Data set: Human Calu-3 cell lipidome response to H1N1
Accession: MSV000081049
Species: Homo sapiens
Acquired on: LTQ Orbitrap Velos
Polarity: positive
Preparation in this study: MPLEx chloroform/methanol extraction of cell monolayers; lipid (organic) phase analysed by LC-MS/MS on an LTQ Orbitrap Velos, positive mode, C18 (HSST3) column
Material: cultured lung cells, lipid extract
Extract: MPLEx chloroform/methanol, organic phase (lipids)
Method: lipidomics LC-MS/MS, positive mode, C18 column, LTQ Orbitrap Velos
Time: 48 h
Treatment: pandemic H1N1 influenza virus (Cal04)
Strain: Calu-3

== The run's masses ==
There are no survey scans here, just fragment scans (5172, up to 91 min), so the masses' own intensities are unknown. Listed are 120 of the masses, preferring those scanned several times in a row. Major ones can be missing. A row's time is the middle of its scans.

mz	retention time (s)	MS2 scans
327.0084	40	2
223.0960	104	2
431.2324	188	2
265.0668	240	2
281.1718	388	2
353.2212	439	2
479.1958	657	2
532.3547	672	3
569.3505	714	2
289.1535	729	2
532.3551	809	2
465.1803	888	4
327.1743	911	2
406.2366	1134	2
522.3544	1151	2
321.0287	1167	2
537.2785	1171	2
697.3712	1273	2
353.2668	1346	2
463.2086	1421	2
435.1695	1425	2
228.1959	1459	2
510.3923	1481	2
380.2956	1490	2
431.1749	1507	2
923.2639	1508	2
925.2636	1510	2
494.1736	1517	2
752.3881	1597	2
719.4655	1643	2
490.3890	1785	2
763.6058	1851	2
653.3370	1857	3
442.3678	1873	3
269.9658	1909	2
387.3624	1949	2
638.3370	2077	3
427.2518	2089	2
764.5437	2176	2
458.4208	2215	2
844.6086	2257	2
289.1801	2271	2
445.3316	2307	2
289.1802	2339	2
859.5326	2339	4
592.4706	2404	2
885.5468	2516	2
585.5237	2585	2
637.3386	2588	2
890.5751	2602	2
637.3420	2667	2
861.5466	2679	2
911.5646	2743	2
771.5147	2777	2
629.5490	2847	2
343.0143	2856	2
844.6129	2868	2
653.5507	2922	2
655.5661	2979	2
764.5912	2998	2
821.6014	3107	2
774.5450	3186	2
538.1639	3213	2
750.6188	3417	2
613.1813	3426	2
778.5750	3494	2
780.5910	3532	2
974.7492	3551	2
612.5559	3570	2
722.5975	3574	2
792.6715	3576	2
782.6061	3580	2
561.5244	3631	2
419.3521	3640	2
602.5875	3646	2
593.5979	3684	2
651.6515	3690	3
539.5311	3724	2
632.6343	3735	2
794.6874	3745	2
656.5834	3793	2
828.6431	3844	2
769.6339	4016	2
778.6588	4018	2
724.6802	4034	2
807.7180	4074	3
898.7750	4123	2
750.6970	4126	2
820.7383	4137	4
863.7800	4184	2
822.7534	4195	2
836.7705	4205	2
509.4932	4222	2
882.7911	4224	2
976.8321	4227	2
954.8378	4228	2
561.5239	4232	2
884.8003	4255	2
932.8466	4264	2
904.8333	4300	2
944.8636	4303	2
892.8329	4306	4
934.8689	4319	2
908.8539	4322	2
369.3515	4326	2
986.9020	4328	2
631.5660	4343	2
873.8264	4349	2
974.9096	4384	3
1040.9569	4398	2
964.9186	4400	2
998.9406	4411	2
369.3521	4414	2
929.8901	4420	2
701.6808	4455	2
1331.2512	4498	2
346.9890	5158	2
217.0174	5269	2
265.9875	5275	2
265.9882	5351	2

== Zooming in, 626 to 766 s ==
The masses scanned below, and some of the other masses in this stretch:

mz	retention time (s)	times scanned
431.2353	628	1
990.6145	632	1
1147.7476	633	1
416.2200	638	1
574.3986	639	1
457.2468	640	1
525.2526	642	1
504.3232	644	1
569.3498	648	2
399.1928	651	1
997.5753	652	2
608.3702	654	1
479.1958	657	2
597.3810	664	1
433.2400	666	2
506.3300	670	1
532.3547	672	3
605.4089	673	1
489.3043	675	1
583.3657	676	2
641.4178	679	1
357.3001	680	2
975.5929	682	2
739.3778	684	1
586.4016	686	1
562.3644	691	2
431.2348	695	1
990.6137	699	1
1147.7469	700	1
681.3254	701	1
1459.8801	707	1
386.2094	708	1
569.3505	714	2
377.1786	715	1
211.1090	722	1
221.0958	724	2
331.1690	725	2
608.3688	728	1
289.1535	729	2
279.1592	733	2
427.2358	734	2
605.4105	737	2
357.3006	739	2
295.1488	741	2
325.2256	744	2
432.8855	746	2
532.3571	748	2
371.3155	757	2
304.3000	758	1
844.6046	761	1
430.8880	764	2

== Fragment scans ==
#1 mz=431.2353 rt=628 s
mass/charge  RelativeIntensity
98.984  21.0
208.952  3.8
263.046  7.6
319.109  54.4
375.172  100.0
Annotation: Precursor loses C4H8 to 375.172. Ranked ion formulas (unconfirmed): C25H36O4P+ 0.22.

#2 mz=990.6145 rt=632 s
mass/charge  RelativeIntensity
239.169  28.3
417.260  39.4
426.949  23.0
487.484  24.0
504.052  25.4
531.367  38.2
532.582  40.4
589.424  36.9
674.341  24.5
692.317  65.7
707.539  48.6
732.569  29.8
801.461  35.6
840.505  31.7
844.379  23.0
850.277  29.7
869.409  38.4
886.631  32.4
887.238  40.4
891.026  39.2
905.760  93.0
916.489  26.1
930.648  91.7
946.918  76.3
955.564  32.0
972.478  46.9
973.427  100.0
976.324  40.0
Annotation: Tentative composition C58H90NO8P2+. This ion alone may not settle the call. Much of the strong signal is not assigned to this ion.

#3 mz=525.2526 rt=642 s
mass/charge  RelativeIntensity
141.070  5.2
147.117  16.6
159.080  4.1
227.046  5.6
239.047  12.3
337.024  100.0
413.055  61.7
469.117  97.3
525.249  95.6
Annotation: Fragments with one fitting formula: 147.117 C11H15+, 141.070 C11H9+.

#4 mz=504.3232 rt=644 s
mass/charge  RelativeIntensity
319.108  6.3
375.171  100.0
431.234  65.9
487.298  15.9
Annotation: Likely formula C29H43O4P ([M+NH4]+, ion C29H47NO4P+). Estimated probability 0.73.
Structure candidates for C29H43O4P [M+NH4]+, most likely first:
  CC(C)(C)c1cc2c(c(C(C)(C)C)c1)OP(=O)(O)Oc1c(cc(C(C)(C)C)cc1C(C)(C)C)C2 0.37
  not listed 0.63
Peaks:
  319.108: C17H20O4P+
  375.171: C21H28O4P+
  431.234: C25H36O4P+
  487.298: C29H44O4P+

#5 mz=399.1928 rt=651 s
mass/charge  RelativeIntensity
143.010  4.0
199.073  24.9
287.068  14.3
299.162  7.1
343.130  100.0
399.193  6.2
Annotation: Precursor loses C4H8 to 343.130. Ranked ion formulas (unconfirmed): C20H32O6P+ 0.55. The first would be C20H31O6P as [M+H]+. Under C20H32O6P+: assigned product ions: 343.130 C16H24O6P+, 299.162 C12H28O6P+, 287.068 C12H16O6P+, 199.073 C6H16O5P+, 143.010 C2H8O5P+.

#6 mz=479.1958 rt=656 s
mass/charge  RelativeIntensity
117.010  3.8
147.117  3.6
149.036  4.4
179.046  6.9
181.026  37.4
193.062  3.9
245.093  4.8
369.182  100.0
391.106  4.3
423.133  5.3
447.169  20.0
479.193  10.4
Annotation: Precursor loses CH4O to 447.169. Ranked ion formulas (unconfirmed): C21H37O8P2+ 0.20.

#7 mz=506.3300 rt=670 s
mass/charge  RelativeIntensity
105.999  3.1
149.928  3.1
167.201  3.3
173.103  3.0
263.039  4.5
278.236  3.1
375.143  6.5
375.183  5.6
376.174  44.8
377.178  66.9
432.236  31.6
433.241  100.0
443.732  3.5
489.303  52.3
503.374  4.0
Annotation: Precursor loses NH3 to 489.303.

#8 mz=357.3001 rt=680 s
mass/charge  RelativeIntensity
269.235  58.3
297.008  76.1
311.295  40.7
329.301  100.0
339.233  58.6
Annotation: Tentative composition C21H41O4+.

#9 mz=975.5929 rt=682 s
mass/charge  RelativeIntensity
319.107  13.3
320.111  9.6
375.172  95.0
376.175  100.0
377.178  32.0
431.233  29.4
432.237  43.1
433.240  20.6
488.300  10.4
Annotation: Tentative composition C58H87O8P2+. What was isolated is the M+2 isotope of that ion.

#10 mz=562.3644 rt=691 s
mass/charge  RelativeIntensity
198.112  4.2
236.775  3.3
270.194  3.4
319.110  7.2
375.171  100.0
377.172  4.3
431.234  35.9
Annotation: Ranked ion formulas (unconfirmed): C34H48N3O4+ 0.23.

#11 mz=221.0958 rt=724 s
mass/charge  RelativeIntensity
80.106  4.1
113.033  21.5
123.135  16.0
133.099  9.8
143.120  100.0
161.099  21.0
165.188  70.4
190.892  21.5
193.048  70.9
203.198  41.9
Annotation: Composition C16H13O+; not identified further. A better scan would help confirm this. Much of the strong signal is not assigned to this ion.

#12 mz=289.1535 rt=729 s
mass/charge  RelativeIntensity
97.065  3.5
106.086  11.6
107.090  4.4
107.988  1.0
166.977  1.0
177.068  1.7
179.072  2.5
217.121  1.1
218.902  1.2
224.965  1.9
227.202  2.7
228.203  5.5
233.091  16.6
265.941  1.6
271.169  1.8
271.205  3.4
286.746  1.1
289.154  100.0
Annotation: Precursor loses C4H8 to 233.091. Fragments with one fitting formula: 106.086 C4H12NO2+.

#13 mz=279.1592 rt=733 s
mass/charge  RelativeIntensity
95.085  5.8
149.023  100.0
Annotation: [M+H]+ of C16H22O4; a weak lead is Dibutyl phthalate, CCCCOC(=O)c1ccccc1C(=O)OCCCC or something close to it. Estimated probability 0.52.
Peaks:
  95.085: C7H11+
  149.023: C8H5O3+

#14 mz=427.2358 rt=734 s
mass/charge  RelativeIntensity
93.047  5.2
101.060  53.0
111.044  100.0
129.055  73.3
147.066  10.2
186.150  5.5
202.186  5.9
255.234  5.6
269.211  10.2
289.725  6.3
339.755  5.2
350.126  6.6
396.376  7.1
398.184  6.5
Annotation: Fragments with one fitting formula: 129.055 C6H9O3+, 111.044 C6H7O2+, 101.060 C5H9O2+. Ranked ion formulas (unconfirmed): C19H39O8S+ 0.14; C19H41O6P2+ 0.10.

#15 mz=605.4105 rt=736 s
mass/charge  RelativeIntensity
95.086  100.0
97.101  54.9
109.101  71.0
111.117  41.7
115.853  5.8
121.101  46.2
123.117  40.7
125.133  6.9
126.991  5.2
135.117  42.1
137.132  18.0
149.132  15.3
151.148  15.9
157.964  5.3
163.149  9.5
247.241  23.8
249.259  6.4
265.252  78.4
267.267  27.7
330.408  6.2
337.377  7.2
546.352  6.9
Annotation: Fragments with one fitting formula: 151.148 C11H19+, 149.132 C11H17+, 137.132 C10H17+, 135.117 C10H15+, 123.117 C9H15+, 121.101 C9H13+, 111.117 C8H15+, 109.101 C8H13+, 97.101 C7H13+, 95.086 C7H11+.

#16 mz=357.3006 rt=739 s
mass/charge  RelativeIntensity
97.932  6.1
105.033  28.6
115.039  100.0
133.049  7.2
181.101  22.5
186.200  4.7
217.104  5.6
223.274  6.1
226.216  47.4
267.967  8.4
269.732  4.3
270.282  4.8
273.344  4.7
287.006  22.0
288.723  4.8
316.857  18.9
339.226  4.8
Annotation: Tentative composition C21H41O4+. Estimated probability 0.70.
Peaks:
  105.033: C7H5O+
  115.039: C5H7O3+
  133.049: C5H9O4+

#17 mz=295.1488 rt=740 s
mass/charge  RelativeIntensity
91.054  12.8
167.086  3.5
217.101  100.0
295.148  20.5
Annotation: Tentative composition C23H19+. Estimated probability 0.77.
Peaks:
  91.054: C7H7+
  217.101: C17H13+
  295.148: C23H19+ precursor

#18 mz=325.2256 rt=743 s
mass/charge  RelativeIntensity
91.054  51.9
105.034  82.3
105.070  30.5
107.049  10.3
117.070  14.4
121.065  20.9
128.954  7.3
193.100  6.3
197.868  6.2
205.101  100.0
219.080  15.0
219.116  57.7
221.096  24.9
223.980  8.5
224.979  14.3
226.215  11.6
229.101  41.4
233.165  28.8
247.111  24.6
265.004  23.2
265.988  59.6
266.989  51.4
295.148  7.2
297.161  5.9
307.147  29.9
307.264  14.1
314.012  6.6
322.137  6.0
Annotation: Fragments with one fitting formula: 121.065 C8H9O+, 117.070 C9H9+, 107.049 C7H7O+, 105.070 C8H9+, 91.054 C7H7+.

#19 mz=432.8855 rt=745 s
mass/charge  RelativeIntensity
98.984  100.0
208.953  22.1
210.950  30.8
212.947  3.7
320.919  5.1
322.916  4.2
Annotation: Likely inorganic or metal-containing ion. Estimated probability 0.80.

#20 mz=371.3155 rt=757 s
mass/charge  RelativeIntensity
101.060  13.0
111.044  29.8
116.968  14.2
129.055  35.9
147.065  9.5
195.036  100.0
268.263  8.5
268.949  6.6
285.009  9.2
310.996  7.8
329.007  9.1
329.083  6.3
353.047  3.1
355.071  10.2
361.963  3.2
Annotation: Composition C22H43O4+; not identified further.

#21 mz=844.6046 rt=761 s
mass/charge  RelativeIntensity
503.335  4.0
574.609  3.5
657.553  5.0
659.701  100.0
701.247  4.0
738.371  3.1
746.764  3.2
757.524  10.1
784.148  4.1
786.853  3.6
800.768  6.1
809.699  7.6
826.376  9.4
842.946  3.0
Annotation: Tentative composition C46H87NO10P+. A better scan would help confirm this. Much of the strong signal is not assigned to this ion.

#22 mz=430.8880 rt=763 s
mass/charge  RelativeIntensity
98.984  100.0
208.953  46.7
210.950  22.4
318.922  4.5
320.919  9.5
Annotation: Likely inorganic or metal-containing ion. Estimated probability 0.80.

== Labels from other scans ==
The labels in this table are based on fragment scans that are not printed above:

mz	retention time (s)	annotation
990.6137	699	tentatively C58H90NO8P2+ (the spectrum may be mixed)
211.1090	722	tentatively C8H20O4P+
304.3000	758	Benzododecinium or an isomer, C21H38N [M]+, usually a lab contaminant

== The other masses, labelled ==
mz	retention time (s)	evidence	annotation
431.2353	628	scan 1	unknown
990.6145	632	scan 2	tentatively C58H90NO8P2+ (the spectrum may be mixed)
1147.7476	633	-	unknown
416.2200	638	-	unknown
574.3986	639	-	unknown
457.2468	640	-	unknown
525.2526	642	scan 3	unknown
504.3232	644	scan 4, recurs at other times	probably C29H43O4P [M+NH4]+ (perhaps background, or a peak's tail)
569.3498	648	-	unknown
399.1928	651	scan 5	unknown
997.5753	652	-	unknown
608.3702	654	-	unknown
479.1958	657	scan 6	unknown
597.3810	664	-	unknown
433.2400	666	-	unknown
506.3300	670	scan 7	unknown
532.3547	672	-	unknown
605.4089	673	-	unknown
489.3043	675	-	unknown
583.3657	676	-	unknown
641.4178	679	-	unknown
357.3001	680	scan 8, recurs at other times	tentatively C21H41O4+ (perhaps background, or a peak's tail)
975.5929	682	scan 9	perhaps an isotope peak of C58H87O8P2+
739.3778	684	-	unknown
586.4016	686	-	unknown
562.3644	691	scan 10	unknown
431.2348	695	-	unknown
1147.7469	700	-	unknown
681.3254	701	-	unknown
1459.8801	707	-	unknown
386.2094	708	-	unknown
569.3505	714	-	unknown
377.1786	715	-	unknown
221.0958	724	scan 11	probably C16H13O+ (the spectrum may be mixed)
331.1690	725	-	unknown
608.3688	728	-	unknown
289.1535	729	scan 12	unknown
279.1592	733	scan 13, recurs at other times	tentatively Dibutyl phthalate or an isomer, C16H22O4 [M+H]+, usually a lab contaminant (perhaps background, or a peak's tail)
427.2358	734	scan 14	unknown
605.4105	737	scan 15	unknown
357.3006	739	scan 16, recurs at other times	tentatively C21H41O4+ (perhaps background, or a peak's tail)
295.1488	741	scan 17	tentatively C23H19+
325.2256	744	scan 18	unknown
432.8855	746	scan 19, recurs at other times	probably an inorganic or metal-containing ion (perhaps background, or a peak's tail)
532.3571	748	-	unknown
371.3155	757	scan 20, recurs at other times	probably C22H43O4+ (perhaps background, or a peak's tail)
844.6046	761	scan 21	tentatively C46H87NO10P+ (the spectrum may be mixed)
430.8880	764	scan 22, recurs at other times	probably an inorganic or metal-containing ion (perhaps background, or a peak's tail)